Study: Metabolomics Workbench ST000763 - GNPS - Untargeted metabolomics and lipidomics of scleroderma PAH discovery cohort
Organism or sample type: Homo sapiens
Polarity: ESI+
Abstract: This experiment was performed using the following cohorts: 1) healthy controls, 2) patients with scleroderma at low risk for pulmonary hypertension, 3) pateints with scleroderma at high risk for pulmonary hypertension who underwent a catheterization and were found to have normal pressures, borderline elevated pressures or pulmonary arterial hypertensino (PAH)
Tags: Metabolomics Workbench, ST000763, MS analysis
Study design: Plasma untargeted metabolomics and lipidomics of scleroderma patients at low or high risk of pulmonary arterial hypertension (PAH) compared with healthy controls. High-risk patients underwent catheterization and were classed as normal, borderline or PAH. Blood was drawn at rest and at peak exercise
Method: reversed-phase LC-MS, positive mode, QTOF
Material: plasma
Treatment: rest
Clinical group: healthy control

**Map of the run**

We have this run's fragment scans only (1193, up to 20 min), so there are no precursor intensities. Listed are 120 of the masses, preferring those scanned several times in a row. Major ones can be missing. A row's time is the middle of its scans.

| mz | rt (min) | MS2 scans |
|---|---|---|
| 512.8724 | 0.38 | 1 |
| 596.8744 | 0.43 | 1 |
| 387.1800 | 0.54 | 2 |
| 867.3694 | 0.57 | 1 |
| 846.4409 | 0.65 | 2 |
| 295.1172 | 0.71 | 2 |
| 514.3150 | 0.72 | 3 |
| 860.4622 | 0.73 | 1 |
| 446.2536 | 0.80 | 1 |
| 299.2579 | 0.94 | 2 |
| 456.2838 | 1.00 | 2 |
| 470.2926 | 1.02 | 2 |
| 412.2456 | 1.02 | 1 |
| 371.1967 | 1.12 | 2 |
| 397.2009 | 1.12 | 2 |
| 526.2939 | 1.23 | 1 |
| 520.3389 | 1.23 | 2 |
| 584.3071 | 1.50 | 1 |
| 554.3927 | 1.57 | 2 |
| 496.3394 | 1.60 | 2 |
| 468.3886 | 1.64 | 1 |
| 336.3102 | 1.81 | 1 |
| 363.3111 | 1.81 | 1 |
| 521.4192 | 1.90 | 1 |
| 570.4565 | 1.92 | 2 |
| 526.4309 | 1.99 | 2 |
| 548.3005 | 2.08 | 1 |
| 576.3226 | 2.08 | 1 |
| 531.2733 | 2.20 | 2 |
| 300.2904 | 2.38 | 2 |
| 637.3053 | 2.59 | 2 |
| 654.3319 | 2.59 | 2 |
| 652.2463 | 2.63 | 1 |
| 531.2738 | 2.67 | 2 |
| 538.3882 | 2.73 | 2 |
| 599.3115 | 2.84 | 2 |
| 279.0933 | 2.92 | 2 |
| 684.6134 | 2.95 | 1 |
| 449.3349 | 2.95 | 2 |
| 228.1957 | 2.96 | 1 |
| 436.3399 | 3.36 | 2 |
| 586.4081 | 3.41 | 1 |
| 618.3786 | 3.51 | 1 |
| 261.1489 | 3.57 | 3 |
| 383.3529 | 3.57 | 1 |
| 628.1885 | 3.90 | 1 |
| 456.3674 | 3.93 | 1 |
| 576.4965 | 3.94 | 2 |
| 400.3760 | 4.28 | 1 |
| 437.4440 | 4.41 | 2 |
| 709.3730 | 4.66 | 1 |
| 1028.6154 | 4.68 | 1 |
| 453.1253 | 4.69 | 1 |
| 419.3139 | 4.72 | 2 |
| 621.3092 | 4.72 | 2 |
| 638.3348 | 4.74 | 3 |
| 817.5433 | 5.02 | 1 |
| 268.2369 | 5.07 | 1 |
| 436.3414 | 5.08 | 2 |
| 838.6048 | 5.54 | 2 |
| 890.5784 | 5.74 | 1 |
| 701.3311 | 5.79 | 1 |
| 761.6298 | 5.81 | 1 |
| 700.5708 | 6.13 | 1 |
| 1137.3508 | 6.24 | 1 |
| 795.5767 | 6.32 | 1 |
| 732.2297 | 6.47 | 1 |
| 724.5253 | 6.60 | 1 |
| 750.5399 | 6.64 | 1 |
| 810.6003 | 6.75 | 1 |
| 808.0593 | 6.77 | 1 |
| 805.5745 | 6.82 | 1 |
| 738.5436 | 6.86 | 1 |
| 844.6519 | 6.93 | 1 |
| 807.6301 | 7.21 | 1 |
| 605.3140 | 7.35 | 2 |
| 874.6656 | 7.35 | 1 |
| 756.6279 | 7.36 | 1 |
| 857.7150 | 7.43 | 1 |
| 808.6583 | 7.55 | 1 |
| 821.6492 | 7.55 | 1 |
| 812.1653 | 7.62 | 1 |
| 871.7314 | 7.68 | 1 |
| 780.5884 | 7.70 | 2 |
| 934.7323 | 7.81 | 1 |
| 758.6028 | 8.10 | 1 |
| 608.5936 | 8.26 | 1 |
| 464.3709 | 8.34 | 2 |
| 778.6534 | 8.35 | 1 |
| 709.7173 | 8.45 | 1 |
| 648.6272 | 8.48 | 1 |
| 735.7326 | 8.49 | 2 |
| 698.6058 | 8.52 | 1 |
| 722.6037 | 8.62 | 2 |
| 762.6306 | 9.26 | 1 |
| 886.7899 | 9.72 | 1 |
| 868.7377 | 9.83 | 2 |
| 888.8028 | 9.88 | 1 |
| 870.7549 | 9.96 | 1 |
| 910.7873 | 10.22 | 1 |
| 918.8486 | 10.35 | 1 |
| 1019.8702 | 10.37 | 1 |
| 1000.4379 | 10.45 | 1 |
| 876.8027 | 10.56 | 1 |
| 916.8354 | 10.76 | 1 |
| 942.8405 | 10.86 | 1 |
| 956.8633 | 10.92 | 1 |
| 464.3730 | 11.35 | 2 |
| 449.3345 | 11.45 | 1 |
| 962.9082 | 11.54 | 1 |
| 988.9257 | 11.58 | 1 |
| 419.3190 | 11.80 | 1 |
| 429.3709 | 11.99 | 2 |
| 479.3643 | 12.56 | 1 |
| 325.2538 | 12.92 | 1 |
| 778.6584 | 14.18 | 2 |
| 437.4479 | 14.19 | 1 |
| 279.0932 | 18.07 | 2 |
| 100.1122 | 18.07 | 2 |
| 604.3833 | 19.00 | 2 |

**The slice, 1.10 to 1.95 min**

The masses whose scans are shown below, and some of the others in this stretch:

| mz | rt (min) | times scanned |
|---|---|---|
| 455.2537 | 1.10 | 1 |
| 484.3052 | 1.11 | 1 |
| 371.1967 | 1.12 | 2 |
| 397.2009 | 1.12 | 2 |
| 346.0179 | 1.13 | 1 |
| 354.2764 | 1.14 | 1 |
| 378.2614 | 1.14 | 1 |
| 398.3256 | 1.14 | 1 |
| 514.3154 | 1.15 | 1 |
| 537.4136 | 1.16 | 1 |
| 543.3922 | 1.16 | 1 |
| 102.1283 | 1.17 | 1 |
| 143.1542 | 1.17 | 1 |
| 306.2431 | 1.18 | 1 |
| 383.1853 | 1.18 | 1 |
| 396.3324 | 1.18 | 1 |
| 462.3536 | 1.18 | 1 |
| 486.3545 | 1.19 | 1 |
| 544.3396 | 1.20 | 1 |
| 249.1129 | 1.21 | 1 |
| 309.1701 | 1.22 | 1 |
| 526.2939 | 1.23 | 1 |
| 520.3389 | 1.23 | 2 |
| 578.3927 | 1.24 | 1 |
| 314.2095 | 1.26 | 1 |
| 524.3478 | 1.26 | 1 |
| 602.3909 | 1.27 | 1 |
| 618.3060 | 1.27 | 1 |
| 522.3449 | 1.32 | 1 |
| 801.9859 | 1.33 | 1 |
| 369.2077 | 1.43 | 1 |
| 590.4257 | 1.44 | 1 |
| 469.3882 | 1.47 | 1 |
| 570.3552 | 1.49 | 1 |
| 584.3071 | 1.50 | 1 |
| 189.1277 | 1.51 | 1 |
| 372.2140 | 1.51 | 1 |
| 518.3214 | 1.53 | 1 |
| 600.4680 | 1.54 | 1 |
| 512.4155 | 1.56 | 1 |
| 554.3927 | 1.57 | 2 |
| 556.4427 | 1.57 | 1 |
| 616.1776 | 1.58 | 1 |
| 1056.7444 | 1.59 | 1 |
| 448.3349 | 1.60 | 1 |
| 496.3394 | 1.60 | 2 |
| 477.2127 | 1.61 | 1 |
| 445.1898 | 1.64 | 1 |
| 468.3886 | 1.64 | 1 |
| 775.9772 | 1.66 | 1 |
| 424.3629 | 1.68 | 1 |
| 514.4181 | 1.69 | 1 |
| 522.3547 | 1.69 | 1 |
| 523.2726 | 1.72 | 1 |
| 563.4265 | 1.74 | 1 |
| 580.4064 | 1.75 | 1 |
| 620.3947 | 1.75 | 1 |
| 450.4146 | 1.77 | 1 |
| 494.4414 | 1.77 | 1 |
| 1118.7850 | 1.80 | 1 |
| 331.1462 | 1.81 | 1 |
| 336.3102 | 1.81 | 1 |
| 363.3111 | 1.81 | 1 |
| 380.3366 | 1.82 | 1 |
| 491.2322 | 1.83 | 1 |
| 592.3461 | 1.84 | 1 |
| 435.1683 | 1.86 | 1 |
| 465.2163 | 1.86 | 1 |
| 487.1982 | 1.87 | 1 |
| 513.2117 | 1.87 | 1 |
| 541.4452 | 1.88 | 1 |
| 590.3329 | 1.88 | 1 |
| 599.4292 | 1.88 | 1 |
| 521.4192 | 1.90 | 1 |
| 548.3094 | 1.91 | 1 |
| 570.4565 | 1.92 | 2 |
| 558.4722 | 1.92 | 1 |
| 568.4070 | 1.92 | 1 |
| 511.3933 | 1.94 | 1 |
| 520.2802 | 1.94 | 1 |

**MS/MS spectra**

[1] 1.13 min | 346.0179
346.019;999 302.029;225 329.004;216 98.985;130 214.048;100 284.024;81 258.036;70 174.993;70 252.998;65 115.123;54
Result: Mass differences fit CO2 to 302.029. Low-mass fragments fit 115.123 C6H15N2+.

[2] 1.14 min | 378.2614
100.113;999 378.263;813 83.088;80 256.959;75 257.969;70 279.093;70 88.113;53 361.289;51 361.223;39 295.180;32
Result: Likely formula C22H35NO4 ([M+H]+, ion C22H36NO4+).

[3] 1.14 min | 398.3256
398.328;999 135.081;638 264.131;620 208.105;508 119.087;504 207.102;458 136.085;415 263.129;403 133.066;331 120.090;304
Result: Tentative composition C23H44NO4+.

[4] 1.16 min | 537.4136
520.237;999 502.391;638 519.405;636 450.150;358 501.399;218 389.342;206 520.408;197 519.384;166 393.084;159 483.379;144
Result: Mass differences fit H2O to 519.405.

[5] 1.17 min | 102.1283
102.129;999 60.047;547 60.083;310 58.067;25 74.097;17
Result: Tentative composition C6H16N+.

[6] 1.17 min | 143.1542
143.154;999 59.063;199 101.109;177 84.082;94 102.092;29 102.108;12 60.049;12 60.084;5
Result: Likely formula C8H18N2 ([M+H]+, ion C8H19N2+).

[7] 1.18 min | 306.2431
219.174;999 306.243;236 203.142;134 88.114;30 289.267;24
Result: Composition C19H32NO2+; not identified further.

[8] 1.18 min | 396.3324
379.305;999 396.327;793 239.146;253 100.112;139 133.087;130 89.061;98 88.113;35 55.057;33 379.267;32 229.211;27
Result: Mass differences fit NH3 to 379.305. Low-mass fragments fit 100.112 C6H14N+.

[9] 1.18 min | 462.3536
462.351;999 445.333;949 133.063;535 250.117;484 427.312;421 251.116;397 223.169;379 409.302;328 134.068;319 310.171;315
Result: Not annotated.

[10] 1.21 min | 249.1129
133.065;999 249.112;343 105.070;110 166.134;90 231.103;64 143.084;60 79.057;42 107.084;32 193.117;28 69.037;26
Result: Tentative composition C14H17O4+. This scan alone may not settle the call.

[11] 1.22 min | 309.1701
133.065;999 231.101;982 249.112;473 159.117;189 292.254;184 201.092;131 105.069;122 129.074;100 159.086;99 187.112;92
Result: Likely formula C17H24O5 ([M+H]+, ion C17H25O5+).

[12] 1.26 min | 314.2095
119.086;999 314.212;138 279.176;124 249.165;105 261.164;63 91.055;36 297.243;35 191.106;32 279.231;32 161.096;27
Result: Likely formula C20H24O2 ([M+NH4]+, ion C20H28NO2+).

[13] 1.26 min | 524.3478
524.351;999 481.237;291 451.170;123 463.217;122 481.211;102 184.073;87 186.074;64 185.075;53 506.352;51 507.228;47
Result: Not annotated.

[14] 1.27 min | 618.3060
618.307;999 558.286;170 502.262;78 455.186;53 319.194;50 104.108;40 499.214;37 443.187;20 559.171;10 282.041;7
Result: Candidate ion formulas, none certain: C36H44NO8+, score 0.12. Mass differences fit C2H4O2 to 558.286. Low-mass fragments fit 104.108 C5H14NO+. Often a marker: 104.108 (choline); isomers are possible.

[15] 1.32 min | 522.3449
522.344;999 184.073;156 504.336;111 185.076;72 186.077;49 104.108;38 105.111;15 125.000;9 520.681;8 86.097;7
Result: Mass differences fit H2O to 504.336. Low-mass fragments fit 104.108 C5H14NO+. Often a marker: 104.108 (choline); isomers are possible.

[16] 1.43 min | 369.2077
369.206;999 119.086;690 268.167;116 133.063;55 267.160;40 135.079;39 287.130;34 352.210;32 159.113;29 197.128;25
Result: Tentative composition C23H29O4+. This scan alone may not settle the call.

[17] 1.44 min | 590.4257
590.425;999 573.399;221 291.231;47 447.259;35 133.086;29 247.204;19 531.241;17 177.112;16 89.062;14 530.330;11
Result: Likely formula C31H56O9 ([M+NH4]+, ion C31H60NO9+).
Chance of each structure for C31H56O9 [M+NH4]+:
  CCCCCCCCCc1ccc(OCCOCCOCCOCCOCCOCCOCCOCCO)cc1, p=43%
  CCCCCCC(C)(C)c1ccc(OCCOCCOCCOCCOCCOCCOCCOCCO)cc1, p=11%
  CCCCC(CCCC)c1ccc(OCCOCCOCCOCCOCCOCCOCCOCCO)cc1, p=4%
  CCC(C)CCC(CC)c1ccc(OCCOCCOCCOCCOCCOCCOCCOCCO)cc1, p=4%
  something else, p=38%

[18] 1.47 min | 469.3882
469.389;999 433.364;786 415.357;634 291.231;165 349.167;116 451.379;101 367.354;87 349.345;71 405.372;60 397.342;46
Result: Tentative composition C28H53O5+. This scan alone may not settle the call.

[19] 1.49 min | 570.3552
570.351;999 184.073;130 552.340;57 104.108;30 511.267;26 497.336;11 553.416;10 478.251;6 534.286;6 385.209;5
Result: LPC 22:5, C30H52NO7P, [M+H]+; lysophosphatidylcholine by its class-specific fragments. The chain is known only by its carbons and double bonds.

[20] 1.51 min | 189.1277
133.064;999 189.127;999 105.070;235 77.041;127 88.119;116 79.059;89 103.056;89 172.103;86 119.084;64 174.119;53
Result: Likely formula C13H16O ([M+H]+, ion C13H17O+). This scan alone may not settle the call.

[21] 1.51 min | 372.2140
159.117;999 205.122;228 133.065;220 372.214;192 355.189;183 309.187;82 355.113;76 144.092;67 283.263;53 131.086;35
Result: Likely formula C22H26O4 ([M+NH4]+, ion C22H30NO4+).

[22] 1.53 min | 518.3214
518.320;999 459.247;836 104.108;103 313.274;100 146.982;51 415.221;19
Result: Lipid LPC 16:0 (C24H50NO7P, [M+Na]+), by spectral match. The spectrum gives chain length, not branching or attachment site.

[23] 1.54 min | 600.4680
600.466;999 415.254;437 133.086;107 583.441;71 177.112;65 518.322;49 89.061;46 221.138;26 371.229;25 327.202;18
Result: [M+NH4]+ of C30H62O10; a weak lead is Polidocanol, CCCCCCCCCCCCOCCOCCOCCOCCOCCOCCOCCOCCOCCO or something close to it.

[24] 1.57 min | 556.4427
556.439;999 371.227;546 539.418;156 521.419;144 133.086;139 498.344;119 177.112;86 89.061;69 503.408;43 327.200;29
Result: [M+NH4]+ of C28H58O9; a weak lead is Octaethylene glycol monododecyl ether, CCCCCCCCCCCCOCCOCCOCCOCCOCCOCCOCCOCCO or something close to it.

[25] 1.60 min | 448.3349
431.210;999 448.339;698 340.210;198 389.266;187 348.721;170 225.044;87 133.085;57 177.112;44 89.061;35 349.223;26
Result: Tentative composition C25H47NNaO4+. Some main peaks are unassigned, so the spectrum may be mixed.

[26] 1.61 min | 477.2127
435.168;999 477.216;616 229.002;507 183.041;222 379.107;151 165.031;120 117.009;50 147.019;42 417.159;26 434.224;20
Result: Tentative composition C22H39O7P2+. Class: Benzene and substituted derivatives.

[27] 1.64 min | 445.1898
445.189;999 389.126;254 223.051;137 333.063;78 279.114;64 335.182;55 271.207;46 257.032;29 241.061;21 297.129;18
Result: Candidate ion formulas, none certain: C22H29N4O4S+, score 0.20. Mass differences fit C4H8 to 389.126.

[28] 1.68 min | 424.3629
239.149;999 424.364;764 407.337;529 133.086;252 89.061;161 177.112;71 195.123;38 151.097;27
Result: Likely Laureth-5, CCCCCCCCCCCCOCCOCCOCCOCCOCCO or a close isomer (C22H46O6, [M+NH4]+).

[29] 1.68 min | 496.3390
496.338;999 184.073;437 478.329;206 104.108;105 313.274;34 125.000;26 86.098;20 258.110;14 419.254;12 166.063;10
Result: Appears at about the same time as scan 22, and together they fit one molecule, C24H50NO7P, as [M+Na]+ there and [M+H]+ here. lysophosphatidylcholine; LPC 16:0; C24H50NO7P; [M+H]+.

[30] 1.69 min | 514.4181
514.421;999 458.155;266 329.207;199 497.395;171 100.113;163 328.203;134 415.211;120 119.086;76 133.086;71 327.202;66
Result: Low-mass fragments fit 119.086 C9H11+, 100.113 C6H14N+.

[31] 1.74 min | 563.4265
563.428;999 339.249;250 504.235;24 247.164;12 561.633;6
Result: Tentative composition C32H60NaO6+. Another ion of the same compound would help confirm this.

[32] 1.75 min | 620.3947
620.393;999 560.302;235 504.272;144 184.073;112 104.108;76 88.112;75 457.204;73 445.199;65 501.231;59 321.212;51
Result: Tentative composition C31H59NO9P+.

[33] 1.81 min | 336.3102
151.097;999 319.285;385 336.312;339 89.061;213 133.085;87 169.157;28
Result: Likely Triethylene Glycol Monododecyl Ether, CCCCCCCCCCCCOCCOCCOCCO or a close isomer (C18H38O4, [M+NH4]+).

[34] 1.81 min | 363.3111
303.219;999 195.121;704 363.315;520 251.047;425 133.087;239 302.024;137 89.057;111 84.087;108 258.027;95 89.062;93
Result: Composition C20H43O5+; not identified further. This scan alone may not settle the call.

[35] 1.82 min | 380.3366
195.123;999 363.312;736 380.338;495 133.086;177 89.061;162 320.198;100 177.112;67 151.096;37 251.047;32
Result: Likely 3,6,9,12-Tetraoxatetracosan-1-ol, CCCCCCCCCCCCOCCOCCOCCOCCO or a close isomer (C20H42O5, [M+NH4]+). Class: Organooxygen compounds.

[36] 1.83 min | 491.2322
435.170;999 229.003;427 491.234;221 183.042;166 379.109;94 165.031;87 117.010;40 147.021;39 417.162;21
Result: Tentative composition C23H41O7P2+. Class: Benzene and substituted derivatives.

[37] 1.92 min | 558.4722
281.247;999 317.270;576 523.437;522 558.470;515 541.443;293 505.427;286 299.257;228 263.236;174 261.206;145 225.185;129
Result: Tentative composition C32H64NO6+.

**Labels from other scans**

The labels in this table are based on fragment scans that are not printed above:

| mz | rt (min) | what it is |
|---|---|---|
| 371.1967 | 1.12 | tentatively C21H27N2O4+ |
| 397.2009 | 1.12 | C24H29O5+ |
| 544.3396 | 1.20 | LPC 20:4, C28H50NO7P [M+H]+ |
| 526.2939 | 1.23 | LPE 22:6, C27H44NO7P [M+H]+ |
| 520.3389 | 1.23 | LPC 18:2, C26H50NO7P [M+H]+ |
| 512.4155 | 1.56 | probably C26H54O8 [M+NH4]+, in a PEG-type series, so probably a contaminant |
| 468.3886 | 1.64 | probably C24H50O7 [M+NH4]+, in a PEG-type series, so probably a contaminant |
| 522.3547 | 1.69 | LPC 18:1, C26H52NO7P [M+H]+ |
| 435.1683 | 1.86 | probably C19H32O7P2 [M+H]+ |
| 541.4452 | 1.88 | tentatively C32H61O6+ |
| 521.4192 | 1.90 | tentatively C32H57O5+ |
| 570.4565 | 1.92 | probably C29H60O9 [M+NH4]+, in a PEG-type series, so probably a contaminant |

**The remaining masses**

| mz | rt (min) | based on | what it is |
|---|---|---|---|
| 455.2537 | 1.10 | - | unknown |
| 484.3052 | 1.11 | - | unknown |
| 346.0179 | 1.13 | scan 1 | unknown |
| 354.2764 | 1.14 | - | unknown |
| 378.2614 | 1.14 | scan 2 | probably C22H35NO4 [M+H]+ |
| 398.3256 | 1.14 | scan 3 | tentatively C23H44NO4+ |
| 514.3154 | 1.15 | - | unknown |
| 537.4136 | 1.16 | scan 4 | unknown |
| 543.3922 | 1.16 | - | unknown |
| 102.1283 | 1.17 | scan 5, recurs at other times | tentatively C6H16N+ (perhaps background, or a peak's tail) |
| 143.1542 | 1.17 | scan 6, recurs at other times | probably C8H18N2 [M+H]+ (perhaps background, or a peak's tail) |
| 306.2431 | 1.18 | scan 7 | C19H32NO2+ |
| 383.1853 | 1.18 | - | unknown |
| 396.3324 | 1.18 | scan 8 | unknown |
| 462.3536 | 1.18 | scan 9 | unknown |
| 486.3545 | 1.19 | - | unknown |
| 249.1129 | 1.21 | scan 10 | tentatively C14H17O4+ |
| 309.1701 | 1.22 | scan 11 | probably C17H24O5 [M+H]+ |
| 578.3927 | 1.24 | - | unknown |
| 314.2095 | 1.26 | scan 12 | probably C20H24O2 [M+NH4]+ |
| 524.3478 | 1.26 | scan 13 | unknown |
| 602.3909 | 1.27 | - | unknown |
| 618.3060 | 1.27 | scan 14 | unknown |
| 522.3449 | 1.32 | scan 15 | unknown |
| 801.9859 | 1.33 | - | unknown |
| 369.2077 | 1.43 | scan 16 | tentatively C23H29O4+ |
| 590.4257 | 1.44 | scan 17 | probably C31H56O9 [M+NH4]+ |
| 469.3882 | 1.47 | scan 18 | tentatively C28H53O5+ |
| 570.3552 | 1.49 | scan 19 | LPC 22:5, C30H52NO7P [M+H]+ |
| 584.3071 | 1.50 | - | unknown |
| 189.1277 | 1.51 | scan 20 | probably C13H16O [M+H]+ |
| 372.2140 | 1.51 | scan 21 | probably C22H26O4 [M+NH4]+ |
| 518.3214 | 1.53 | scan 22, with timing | probably [M+Na]+ of the molecule that gives 496.3394 (LPC 16:0) |
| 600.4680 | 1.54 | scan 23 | tentatively Polidocanol or an isomer, C30H62O10 [M+NH4]+, usually a lab contaminant |
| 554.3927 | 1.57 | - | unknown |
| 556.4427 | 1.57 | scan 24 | tentatively Octaethylene glycol monododecyl ether or an isomer, C28H58O9 [M+NH4]+, usually a lab contaminant |
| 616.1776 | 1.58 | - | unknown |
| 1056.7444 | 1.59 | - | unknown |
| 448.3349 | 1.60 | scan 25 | tentatively C25H47NNaO4+ (the spectrum may be mixed) |
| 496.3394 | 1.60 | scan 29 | LPC 16:0, C24H50NO7P [M+H]+ |
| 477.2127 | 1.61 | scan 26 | tentatively C22H39O7P2+ |
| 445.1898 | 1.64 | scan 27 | unknown |
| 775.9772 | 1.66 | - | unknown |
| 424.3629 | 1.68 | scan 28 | likely Laureth-5 or an isomer, C22H46O6 [M+NH4]+, usually a lab contaminant |
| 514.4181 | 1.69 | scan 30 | unknown |
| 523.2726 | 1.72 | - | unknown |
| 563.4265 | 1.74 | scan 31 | tentatively C32H60NaO6+ |
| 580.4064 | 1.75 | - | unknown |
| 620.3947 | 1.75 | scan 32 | tentatively C31H59NO9P+ |
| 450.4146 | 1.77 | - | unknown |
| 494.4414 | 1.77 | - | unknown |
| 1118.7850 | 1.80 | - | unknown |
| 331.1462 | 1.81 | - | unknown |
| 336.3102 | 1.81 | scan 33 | likely Triethylene Glycol Monododecyl Ether or an isomer, C18H38O4 [M+NH4]+, usually a lab contaminant |
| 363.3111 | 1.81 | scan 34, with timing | probably [M+H]+ of the molecule that gives 380.3366 (likely 3,6,9,12-Tetraoxatetracosan-1-ol or an isomer), usually a lab contaminant |
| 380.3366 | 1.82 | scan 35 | likely 3,6,9,12-Tetraoxatetracosan-1-ol or an isomer, C20H42O5 [M+NH4]+, usually a lab contaminant |
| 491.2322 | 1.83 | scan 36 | tentatively C23H41O7P2+ |
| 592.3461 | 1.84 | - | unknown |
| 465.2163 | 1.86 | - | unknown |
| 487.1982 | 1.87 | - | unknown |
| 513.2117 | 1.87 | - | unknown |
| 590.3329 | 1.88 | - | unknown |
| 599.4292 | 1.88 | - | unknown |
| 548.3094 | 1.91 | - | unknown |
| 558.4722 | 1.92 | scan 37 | tentatively C32H64NO6+ |
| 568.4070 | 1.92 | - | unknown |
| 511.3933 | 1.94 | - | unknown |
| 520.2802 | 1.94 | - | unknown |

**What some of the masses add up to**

- At 1.60 min, 2 masses probably come from one molecule, LPC 16:0 (C24H50NO7P): 496.3394 [M+H]+ and 518.3214 [M+Na]+.
- At 1.82 min, 2 masses probably come from one molecule, likely 3,6,9,12-Tetraoxatetracosan-1-ol or an isomer (C20H42O5), usually a lab contaminant: 380.3366 [M+NH4]+ and 363.3111 [M+H]+.